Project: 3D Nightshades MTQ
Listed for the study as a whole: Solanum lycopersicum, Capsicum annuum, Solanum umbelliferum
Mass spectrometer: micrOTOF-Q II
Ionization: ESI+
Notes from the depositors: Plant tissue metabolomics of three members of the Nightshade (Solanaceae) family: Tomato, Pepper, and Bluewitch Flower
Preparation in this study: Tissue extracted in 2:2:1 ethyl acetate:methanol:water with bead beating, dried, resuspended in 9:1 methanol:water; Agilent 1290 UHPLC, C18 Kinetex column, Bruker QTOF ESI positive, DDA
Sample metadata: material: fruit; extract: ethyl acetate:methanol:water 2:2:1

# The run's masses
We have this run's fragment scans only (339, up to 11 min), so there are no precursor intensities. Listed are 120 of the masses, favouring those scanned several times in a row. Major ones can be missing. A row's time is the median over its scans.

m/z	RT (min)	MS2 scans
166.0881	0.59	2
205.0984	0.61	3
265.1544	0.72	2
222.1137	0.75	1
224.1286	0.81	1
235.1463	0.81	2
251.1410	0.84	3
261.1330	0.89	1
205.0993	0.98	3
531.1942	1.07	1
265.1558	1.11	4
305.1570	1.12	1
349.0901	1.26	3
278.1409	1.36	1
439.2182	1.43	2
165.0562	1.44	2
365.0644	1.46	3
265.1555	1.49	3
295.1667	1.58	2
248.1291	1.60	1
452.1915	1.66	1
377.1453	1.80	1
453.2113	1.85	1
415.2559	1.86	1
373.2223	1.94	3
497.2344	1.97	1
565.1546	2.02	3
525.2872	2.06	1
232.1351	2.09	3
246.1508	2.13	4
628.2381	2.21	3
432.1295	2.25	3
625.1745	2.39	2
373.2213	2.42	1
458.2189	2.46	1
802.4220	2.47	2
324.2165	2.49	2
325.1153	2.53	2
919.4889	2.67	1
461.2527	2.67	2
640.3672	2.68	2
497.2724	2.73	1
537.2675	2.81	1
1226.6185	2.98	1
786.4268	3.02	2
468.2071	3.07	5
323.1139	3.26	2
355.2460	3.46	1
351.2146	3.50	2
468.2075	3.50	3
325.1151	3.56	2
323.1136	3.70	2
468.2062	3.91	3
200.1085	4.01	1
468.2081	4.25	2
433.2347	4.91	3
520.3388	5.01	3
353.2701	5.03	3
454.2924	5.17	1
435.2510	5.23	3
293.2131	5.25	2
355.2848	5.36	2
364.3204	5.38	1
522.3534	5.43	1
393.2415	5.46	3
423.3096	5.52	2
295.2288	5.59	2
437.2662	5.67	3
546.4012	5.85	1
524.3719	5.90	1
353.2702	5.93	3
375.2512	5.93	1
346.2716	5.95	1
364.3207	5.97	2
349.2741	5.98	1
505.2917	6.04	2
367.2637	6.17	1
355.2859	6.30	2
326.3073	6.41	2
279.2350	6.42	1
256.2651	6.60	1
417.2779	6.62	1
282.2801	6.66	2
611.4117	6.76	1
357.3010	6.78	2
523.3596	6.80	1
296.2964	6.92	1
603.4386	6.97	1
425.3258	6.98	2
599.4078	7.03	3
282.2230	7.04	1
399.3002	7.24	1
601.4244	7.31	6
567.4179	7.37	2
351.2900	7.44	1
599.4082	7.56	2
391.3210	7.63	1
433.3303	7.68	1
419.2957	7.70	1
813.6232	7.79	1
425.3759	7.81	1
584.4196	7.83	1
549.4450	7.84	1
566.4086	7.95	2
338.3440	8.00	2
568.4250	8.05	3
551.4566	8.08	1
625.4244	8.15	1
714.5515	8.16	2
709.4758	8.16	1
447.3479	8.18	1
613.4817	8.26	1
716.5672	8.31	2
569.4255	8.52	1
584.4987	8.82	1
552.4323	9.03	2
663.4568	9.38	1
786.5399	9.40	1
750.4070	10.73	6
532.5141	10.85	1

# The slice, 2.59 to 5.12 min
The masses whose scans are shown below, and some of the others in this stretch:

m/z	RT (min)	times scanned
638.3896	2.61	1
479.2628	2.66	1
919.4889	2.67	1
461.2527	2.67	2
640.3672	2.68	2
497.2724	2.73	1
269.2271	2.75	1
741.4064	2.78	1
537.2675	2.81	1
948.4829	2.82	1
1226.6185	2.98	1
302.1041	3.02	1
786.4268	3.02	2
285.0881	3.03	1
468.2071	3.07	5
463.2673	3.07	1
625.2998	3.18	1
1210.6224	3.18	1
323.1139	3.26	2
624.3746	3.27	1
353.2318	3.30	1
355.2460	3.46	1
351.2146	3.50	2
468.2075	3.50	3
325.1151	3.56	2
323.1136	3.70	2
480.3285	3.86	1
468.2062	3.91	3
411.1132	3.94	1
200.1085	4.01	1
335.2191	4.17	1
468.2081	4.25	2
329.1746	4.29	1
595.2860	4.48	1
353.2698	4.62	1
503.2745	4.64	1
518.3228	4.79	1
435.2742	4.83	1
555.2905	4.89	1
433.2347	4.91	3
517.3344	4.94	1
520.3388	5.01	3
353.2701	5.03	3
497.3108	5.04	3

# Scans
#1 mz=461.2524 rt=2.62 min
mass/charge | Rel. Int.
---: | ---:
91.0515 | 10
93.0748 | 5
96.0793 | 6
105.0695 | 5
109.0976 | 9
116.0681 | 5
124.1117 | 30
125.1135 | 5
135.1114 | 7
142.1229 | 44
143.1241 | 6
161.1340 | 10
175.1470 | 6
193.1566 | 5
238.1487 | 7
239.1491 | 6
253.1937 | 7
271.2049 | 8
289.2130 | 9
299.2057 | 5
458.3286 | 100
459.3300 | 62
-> Tentative composition C26H37O7+. Another ion of the same compound would help confirm this. Much of the strong signal is not assigned to this ion.

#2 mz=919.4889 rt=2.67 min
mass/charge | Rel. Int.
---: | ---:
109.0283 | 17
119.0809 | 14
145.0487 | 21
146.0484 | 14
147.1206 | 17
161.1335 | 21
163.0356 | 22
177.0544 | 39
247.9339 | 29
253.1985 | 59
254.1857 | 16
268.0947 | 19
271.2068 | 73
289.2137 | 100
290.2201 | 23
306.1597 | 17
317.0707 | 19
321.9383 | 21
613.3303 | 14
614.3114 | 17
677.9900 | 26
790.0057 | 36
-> Tentative composition C45H75O19+.
Annotated peaks: 613.3303 = C31H49O12+; 271.2068 = C19H27O+; 253.1985 = C19H25+; 177.0544 = C10H9O3+; 161.1335 = C12H17+; 145.0487 = C6H9O4+; 109.0283 = C6H5O2+

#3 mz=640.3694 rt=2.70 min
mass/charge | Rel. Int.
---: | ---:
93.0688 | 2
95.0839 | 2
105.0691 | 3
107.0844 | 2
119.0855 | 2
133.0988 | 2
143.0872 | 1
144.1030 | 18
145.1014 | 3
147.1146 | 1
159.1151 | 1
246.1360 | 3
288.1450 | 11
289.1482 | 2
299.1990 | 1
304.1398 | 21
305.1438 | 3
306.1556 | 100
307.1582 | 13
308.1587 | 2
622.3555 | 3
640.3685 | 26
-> Tentative composition C33H54NO11+.
Possible structures for C33H53NO11 [M+H]+ (probability): CC(O)(CC(=O)OCC1=CC(O)C2(C)CCC(C(C)(C)O)C2CC2OC2(C)C(=O)CC1)CC(=O)OC(CC(=O)[O-])C[N+](C)(C)C (in silico) (17%); something else (83%)
Annotated peaks: 640.3685 = C33H54NO11+ precursor; 306.1556 = C13H24NO7+; 304.1398 = C13H22NO7+; 288.1450 = C13H22NO6+; 144.1030 = C7H14NO2+

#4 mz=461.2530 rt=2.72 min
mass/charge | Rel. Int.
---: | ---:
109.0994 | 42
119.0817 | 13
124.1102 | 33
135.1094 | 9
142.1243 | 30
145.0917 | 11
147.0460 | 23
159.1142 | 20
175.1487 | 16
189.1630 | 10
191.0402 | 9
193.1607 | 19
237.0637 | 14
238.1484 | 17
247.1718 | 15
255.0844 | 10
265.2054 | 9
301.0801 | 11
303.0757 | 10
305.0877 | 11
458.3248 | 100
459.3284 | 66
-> Tentative composition C26H37O7+. Another ion of the same compound would help confirm this. Much of the strong signal is not assigned to this ion.

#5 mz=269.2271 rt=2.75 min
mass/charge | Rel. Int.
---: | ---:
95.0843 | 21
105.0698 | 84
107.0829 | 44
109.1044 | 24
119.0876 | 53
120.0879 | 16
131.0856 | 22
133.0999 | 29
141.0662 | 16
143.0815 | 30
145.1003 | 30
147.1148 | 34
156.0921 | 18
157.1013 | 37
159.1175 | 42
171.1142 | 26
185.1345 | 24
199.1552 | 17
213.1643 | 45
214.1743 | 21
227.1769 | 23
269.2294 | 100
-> Tentative composition C20H29+.
Annotated peaks: 269.2294 = C20H29+ precursor; 213.1643 = C16H21+ loss of C4H8; 185.1345 = C14H17+ loss of C6H12; 159.1175 = C12H15+ loss of C8H14; 157.1013 = C12H13+ loss of C8H16; 145.1003 = C11H13+ loss of C9H16; 133.0999 = C10H13+ loss of C10H16; 131.0856 = C10H11+ loss of C10H18; 119.0876 = C9H11+ loss of C11H18; 105.0698 = C8H9+ loss of C12H20; 95.0843 = C7H11+ loss of C13H18

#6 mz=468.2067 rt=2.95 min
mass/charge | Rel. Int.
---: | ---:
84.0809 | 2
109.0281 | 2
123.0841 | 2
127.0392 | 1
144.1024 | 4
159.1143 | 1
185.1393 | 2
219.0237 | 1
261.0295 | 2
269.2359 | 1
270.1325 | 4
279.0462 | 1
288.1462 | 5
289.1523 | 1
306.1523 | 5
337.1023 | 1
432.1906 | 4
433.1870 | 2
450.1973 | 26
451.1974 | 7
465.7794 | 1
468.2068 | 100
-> Tentative composition C19H34NO12+.
Annotated peaks: 468.2068 = C19H34NO12+ precursor; 450.1973 = C19H32NO11+ loss of H2O; 432.1906 = C19H30NO10+ loss of 2 H2O; 288.1462 = C13H22NO6+ loss of C6H12O6; 144.1024 = C7H14NO2+; 127.0392 = C6H7O3+; 109.0281 = C6H5O2+; 84.0809 = C5H10N+

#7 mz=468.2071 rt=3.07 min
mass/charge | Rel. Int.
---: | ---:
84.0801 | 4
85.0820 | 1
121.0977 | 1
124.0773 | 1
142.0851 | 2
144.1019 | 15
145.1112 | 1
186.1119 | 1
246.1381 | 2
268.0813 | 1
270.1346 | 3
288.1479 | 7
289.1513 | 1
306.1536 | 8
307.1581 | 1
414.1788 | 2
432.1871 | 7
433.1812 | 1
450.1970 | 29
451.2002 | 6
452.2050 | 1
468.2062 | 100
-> Tentative composition C19H34NO12+.
Annotated peaks: 468.2062 = C19H34NO12+ precursor; 450.1970 = C19H32NO11+ loss of H2O; 432.1871 = C19H30NO10+ loss of 2 H2O; 414.1788 = C19H28NO9+ loss of 3 H2O; 306.1536 = C13H24NO7+ loss of C6H10O5; 288.1479 = C13H22NO6+ loss of C6H12O6; 270.1346 = C13H20NO5+ loss of C6H14O7; 186.1119 = C9H16NO3+; 144.1019 = C7H14NO2+; 142.0851 = C7H12NO2+; 124.0773 = C7H10NO+; 84.0801 = C5H10N+

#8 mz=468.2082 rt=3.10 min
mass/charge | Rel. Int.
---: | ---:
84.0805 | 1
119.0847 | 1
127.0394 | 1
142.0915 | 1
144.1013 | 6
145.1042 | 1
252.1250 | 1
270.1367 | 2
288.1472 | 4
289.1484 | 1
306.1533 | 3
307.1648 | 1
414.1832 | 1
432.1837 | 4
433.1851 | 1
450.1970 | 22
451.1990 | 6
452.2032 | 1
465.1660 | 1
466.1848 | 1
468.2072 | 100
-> Tentative composition C19H34NO12+.
Annotated peaks: 468.2072 = C19H34NO12+ precursor; 450.1970 = C19H32NO11+ loss of H2O; 432.1837 = C19H30NO10+ loss of 2 H2O; 306.1533 = C13H24NO7+ loss of C6H10O5; 288.1472 = C13H22NO6+ loss of C6H12O6; 270.1367 = C13H20NO5+ loss of C6H14O7; 252.1250 = C13H18NO4+; 144.1013 = C7H14NO2+; 127.0394 = C6H7O3+

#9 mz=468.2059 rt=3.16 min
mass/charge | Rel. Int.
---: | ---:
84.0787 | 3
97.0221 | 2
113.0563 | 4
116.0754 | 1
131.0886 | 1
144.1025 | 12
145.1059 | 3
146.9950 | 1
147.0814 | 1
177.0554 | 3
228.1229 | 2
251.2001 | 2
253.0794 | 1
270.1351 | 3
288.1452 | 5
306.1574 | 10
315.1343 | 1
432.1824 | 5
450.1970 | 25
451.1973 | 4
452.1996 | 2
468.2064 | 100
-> Tentative composition C19H34NO12+.
Annotated peaks: 468.2064 = C19H34NO12+ precursor; 450.1970 = C19H32NO11+ loss of H2O; 306.1574 = C13H24NO7+ loss of C6H10O5; 288.1452 = C13H22NO6+ loss of C6H12O6; 270.1351 = C13H20NO5+ loss of C6H14O7; 251.2001 = C16H27O2+; 228.1229 = C11H18NO4+; 177.0554 = C10H9O3+; 147.0814 = C10H11O+; 144.1025 = C7H14NO2+

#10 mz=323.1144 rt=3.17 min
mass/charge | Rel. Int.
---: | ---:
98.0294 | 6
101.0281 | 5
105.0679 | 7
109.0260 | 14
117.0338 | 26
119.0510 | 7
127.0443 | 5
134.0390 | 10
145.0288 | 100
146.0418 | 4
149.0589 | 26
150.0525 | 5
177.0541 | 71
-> Tentatively COc1cc(C=CC(=O)OC2C(C)OC(O)C(O)C2O)ccc1O or a related isomer (C16H20O8, [M+H-H2O]+). Likely class: Cinnamic acids and derivatives.
Possible structures for C16H20O8 [M+H-H2O]+ (probability): COc1cc(C=CC(=O)OC2C(C)OC(O)C(O)C2O)ccc1O (40%); COc1cc(C=CC(=O)OC2C(O)C(C)OC(O)C2O)ccc1O (6%); COc1cc(C=CC(=O)OC2C(O)OC(C)C(O)C2O)ccc1O (6%); something else (48%)
Annotated peaks: 177.0541 = C10H9O3+ loss of C6H10O4; 149.0589 = C9H9O2+ loss of C7H10O5; 145.0288 = C9H5O2+ loss of C7H14O5; 119.0510 = C8H7O+; 117.0338 = C8H5O+

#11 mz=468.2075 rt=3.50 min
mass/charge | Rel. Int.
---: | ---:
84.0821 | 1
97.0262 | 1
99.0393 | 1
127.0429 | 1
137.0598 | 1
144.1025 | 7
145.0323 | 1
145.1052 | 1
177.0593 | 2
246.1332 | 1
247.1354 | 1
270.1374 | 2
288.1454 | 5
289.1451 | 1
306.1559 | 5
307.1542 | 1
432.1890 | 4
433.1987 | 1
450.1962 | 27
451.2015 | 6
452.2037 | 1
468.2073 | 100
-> Tentative composition C19H34NO12+.
Annotated peaks: 468.2073 = C19H34NO12+ precursor; 450.1962 = C19H32NO11+ loss of H2O; 432.1890 = C19H30NO10+ loss of 2 H2O; 306.1559 = C13H24NO7+ loss of C6H10O5; 289.1451 = C17H21O4+; 288.1454 = C13H22NO6+ loss of C6H12O6; 270.1374 = C13H20NO5+ loss of C6H14O7; 144.1025 = C7H14NO2+; 84.0821 = C5H10N+

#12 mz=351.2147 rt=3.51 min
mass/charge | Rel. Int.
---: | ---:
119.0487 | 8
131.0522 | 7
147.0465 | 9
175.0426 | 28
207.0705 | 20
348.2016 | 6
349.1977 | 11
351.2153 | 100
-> Tentative composition C20H31O5+.

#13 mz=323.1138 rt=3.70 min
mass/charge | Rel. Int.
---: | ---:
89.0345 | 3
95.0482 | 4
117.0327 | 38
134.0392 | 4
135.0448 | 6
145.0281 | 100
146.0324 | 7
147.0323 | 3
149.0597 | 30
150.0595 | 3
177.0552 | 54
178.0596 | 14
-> Tentatively COc1cc(C=CC(=O)OC2C(C)OC(O)C(O)C2O)ccc1O or a related isomer (C16H20O8, [M+H-H2O]+).
Possible structures for C16H20O8 [M+H-H2O]+ (probability): COc1cc(C=CC(=O)OC2C(C)OC(O)C(O)C2O)ccc1O (40%); COc1cc(C=CC(=O)OC2C(O)C(C)OC(O)C2O)ccc1O (6%); COc1cc(C=CC(=O)OC2C(O)OC(C)C(O)C2O)ccc1O (6%); something else (48%)
Annotated peaks: 177.0552 = C10H9O3+ loss of C6H10O4; 149.0597 = C9H9O2+ loss of C7H10O5; 145.0281 = C9H5O2+ loss of C7H14O5; 135.0448 = C8H7O2+ loss of C8H12O5; 117.0327 = C8H5O+

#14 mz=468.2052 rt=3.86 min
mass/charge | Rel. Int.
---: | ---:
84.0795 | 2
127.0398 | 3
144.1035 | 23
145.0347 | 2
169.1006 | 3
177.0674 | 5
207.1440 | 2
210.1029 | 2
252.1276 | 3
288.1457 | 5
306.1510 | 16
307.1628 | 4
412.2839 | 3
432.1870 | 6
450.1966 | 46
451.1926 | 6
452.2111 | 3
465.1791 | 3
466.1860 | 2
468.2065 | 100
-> Tentative composition C19H34NO12+.
Annotated peaks: 468.2065 = C19H34NO12+ precursor; 450.1966 = C19H32NO11+ loss of H2O; 432.1870 = C19H30NO10+ loss of 2 H2O; 288.1457 = C13H22NO6+ loss of C6H12O6; 169.1006 = C13H13+; 144.1035 = C7H14NO2+; 127.0398 = C6H7O3+; 84.0795 = C5H10N+

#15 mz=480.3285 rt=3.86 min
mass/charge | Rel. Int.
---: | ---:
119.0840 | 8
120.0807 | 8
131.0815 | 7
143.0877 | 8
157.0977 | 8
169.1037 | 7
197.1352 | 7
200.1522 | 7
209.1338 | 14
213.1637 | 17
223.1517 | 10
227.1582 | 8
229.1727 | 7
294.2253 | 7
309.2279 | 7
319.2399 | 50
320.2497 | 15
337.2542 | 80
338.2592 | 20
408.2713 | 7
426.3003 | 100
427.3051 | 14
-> Likely Ala-CA, CC(NC(=O)CCC(C)C1CCC2C3C(O)CC4CC(O)CCC4(C)C3CC(O)C12C)C(=O)O or a close isomer (C27H45NO6, [M+H]+).
Possible structures for C27H45NO6 [M+H]+ (probability): Ala-CA, CC(NC(=O)CCC(C)C1CCC2C3C(O)CC4CC(O)CCC4(C)C3CC(O)C12C)C(=O)O (26%); Cholylsarcosine, CC(CCC(=O)N(C)CC(=O)O)C1CCC2C3C(O)CC4CC(O)CCC4(C)C3CC(O)C12C (9%); CC(CCC(=O)NCCC(=O)O)C1CCC2C3C(O)CC4CC(O)CCC4(C)C3CC(O)C12C (4%); something else (61%)
Annotated peaks: 426.3003 = C27H40NO3+ loss of 3 H2O; 337.2542 = C24H33O+; 319.2399 = C24H31+; 309.2279 = C15H33O6+ loss of C12H13N; 294.2253 = C14H32NO5+ loss of C13H14O; 223.1517 = C17H19+; 213.1637 = C16H21+; 209.1338 = C16H17+; 197.1352 = C15H17+; 169.1037 = C13H13+; 143.0877 = C11H11+; 120.0807 = C8H10N+

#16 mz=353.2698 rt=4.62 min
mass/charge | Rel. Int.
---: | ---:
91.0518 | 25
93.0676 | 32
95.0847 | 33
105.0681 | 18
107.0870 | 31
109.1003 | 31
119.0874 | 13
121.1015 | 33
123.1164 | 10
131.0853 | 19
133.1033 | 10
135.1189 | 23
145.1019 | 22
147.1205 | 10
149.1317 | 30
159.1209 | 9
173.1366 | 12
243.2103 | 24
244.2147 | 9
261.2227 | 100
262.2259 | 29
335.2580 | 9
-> C21H37O4+; most likely C21H36O4 as [M+H]+. No structure assigned. A better scan would help confirm this.
Annotated peaks: 335.2580 = C21H35O3+ loss of H2O; 261.2227 = C18H29O+ loss of C3H8O3; 243.2103 = C18H27+; 149.1317 = C11H17+; 145.1019 = C11H13+; 135.1189 = C10H15+; 133.1033 = C10H13+; 131.0853 = C10H11+; 123.1164 = C9H15+; 121.1015 = C9H13+; 119.0874 = C9H11+; 109.1003 = C8H13+; 107.0870 = C8H11+; 95.0847 = C7H11+

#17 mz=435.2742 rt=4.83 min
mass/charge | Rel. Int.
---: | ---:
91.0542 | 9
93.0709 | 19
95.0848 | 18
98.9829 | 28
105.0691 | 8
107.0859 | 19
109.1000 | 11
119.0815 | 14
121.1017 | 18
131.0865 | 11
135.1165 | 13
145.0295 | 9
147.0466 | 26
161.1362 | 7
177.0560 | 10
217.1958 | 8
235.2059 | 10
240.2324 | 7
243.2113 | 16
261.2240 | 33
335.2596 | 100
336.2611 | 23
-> C25H39O6+; most likely C25H38O6 as [M+H]+. No structure assigned. A better scan would help confirm this.
Annotated peaks: 335.2596 = C21H35O3+ loss of C4H4O3; 261.2240 = C18H29O+ loss of C7H10O5; 243.2113 = C18H27+ loss of C7H12O6; 235.2059 = C16H27O+; 217.1958 = C16H25+; 177.0560 = C10H9O3+; 147.0466 = C9H7O2+; 145.0295 = C9H5O2+; 135.1165 = C10H15+; 131.0865 = C10H11+; 121.1017 = C9H13+; 109.1000 = C8H13+; 107.0859 = C8H11+; 105.0691 = C8H9+; 95.0848 = C7H11+; 93.0709 = C7H9+; 91.0542 = C7H7+

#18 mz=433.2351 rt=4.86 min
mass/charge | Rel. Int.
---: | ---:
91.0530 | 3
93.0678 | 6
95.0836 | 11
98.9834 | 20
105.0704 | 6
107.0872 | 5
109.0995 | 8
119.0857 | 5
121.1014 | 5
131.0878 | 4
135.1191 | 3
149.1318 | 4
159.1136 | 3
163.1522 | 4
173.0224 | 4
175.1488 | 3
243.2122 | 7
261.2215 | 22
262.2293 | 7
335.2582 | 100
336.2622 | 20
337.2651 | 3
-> A weak lead: LPA 18:3, C21H37O7P, [M+H]+.
Annotated peaks: 335.2582 = C21H35O3+ loss of H3PO4; 261.2215 = C18H29O+ loss of C3H9O6P; 243.2122 = C18H27+; 121.1014 = C9H13+; 119.0857 = C9H11+; 107.0872 = C8H11+; 105.0704 = C8H9+; 98.9834 = H4O4P+

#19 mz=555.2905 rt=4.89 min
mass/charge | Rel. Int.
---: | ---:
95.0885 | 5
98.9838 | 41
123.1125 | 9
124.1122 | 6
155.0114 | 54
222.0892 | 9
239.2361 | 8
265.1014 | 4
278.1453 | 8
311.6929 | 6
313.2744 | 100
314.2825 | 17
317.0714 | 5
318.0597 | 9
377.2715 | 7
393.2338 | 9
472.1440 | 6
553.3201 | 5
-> A weak lead: LPI 16:0, C25H49O12P, [M+H-H2O]+.
Annotated peaks: 377.2715 = C23H37O4+; 313.2744 = C19H37O3+; 239.2361 = C16H31O+; 155.0114 = C3H8O5P+; 98.9838 = H4O4P+

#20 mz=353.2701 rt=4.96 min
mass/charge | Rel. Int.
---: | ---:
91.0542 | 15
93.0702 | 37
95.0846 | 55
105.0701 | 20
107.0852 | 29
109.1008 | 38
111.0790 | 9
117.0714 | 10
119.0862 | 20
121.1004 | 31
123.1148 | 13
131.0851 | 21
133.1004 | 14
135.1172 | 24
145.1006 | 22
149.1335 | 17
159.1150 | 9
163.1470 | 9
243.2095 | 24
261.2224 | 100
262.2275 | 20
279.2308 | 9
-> C21H37O4+; most likely C21H36O4 as [M+H]+. No structure assigned. A better scan would help confirm this.
Annotated peaks: 279.2308 = C18H31O2+ loss of C3H6O2; 261.2224 = C18H29O+ loss of C3H8O3; 243.2095 = C18H27+; 163.1470 = C12H19+ loss of C9H18O4; 149.1335 = C11H17+; 145.1006 = C11H13+; 135.1172 = C10H15+; 133.1004 = C10H13+; 131.0851 = C10H11+; 121.1004 = C9H13+; 119.0862 = C9H11+; 117.0714 = C9H9+; 109.1008 = C8H13+; 107.0852 = C8H11+; 105.0701 = C8H9+; 95.0846 = C7H11+; 93.0702 = C7H9+; 91.0542 = C7H7+

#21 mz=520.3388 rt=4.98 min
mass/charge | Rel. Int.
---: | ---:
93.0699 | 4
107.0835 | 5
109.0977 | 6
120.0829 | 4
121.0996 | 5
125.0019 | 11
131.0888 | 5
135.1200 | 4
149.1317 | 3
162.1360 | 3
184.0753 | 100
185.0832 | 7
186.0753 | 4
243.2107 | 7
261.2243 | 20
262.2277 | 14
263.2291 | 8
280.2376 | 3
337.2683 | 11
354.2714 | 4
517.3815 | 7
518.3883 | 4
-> C26H51NO7P+; most likely C26H50NO7P as [M+H]+. No structure assigned.
Annotated peaks: 261.2243 = C18H29O+; 243.2107 = C18H27+; 185.0832 = C9H13O4+; 125.0019 = C2H6O4P+; 93.0699 = C7H9+

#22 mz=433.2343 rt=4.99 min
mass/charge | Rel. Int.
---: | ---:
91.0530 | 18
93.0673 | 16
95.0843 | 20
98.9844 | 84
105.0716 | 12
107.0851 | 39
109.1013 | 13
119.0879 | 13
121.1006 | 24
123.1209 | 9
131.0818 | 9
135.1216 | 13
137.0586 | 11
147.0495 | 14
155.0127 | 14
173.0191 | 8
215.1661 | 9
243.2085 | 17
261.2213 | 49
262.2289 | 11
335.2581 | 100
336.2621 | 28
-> A weak lead: LPA 18:3, C21H37O7P, [M+H]+.
Annotated peaks: 335.2581 = C21H35O3+ loss of H3PO4; 261.2213 = C18H29O+ loss of C3H9O6P; 215.1661 = C12H23O3+; 137.0586 = C8H9O2+; 121.1006 = C9H13+; 119.0879 = C9H11+; 109.1013 = C8H13+; 107.0851 = C8H11+; 105.0716 = C8H9+; 98.9844 = H4O4P+; 95.0843 = C7H11+; 91.0530 = C7H7+

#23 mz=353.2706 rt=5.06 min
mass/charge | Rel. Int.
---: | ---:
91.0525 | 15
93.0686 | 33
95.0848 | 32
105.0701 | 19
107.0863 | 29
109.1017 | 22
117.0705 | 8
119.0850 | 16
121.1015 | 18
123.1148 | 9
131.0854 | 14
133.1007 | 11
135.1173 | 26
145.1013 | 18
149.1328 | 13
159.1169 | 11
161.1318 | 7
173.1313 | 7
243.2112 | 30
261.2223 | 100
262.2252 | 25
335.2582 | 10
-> C21H37O4+; most likely C21H36O4 as [M+H]+. No structure assigned.
Annotated peaks: 335.2582 = C21H35O3+ loss of H2O; 261.2223 = C18H29O+ loss of C3H8O3; 243.2112 = C18H27+; 173.1313 = C13H17+; 161.1318 = C12H17+ loss of C9H20O4; 159.1169 = C12H15+; 149.1328 = C11H17+; 145.1013 = C11H13+; 135.1173 = C10H15+; 133.1007 = C10H13+; 131.0854 = C10H11+; 121.1015 = C9H13+; 119.0850 = C9H11+; 117.0705 = C9H9+; 109.1017 = C8H13+; 107.0863 = C8H11+; 105.0701 = C8H9+; 95.0848 = C7H11+; 93.0686 = C7H9+

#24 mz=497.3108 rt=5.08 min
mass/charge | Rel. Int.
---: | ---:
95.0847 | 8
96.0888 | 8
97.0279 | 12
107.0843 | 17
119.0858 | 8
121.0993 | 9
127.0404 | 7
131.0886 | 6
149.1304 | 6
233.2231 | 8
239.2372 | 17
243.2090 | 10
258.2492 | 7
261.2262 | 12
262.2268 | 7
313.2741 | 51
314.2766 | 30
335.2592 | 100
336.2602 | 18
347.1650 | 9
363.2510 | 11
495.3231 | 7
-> Tentative composition C27H45O8+.
Annotated peaks: 363.2510 = C22H35O4+ loss of C5H10O4; 335.2592 = C21H35O3+ loss of C6H10O5; 313.2741 = C19H37O3+ loss of C8H8O5; 243.2090 = C18H27+; 239.2372 = C16H31O+; 127.0404 = C6H7O3+; 119.0858 = C9H11+; 107.0843 = C8H11+; 97.0279 = C5H5O2+; 95.0847 = C7H11+

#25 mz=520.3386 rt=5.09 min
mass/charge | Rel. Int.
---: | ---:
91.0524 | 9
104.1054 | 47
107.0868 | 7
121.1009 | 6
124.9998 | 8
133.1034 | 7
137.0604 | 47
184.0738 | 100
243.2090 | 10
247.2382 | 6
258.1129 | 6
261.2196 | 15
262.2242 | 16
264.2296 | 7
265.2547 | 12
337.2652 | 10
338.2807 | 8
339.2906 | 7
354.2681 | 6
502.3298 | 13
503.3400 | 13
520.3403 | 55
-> A weak lead: LPC 18:2, C26H50NO7P, [M+H]+.
Annotated peaks: 502.3298 = C26H49NO6P+ loss of H2O; 354.2681 = C20H36NO4+ loss of C6H15O3P; 339.2906 = C21H39O3+ loss of C5H12NO4P; 338.2807 = C17H41NO3P+ loss of C9H10O4; 265.2547 = C18H33O+; 261.2196 = C18H29O+; 243.2090 = C18H27+; 184.0738 = C5H15NO4P+; 137.0604 = C8H9O2+; 133.1034 = C10H13+; 124.9998 = C2H6O4P+; 121.1009 = C9H13+; 107.0868 = C8H11+

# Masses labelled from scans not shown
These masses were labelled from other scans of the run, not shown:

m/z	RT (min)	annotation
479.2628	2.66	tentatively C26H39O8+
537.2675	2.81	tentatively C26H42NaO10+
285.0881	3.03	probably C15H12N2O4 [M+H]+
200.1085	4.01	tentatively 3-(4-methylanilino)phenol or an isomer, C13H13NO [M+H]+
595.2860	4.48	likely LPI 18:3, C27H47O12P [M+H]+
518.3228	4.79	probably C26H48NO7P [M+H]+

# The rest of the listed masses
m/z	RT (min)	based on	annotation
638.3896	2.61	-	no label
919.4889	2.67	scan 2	tentatively C45H75O19+
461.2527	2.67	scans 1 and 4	tentatively C26H37O7+ (the spectrum may be mixed)
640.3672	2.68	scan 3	tentatively C33H54NO11+
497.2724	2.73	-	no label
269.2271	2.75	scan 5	tentatively C20H29+
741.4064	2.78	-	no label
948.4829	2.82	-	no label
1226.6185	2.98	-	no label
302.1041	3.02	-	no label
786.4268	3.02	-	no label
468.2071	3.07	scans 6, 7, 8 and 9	tentatively C19H34NO12+
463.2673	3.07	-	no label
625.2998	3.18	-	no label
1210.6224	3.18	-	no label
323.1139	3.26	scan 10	tentatively COc1cc(C=CC(=O)OC2C(C)OC(O)C(O)C2O)ccc1O or an isomer, C16H20O8 [M+H-H2O]+
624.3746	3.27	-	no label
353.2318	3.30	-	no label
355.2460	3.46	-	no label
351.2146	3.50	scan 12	tentatively C20H31O5+
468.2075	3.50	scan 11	tentatively C19H34NO12+
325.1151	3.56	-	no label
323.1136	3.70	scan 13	tentatively COc1cc(C=CC(=O)OC2C(C)OC(O)C(O)C2O)ccc1O or an isomer, C16H20O8 [M+H-H2O]+
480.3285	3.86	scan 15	likely Ala-CA or an isomer, C27H45NO6 [M+H]+
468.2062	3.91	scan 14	tentatively C19H34NO12+
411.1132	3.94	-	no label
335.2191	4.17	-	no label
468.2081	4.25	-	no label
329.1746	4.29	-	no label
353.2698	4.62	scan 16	probably C21H36O4 [M+H]+
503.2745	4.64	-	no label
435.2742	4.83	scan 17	probably C25H38O6 [M+H]+
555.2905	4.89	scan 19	tentatively LPI 16:0, C25H49O12P [M+H-H2O]+
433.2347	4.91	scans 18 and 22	tentatively LPA 18:3, C21H37O7P [M+H]+
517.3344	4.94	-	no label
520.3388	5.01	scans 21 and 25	tentatively LPC 18:2, C26H50NO7P [M+H]+
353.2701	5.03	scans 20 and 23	probably C21H36O4 [M+H]+
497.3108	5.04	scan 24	tentatively C27H45O8+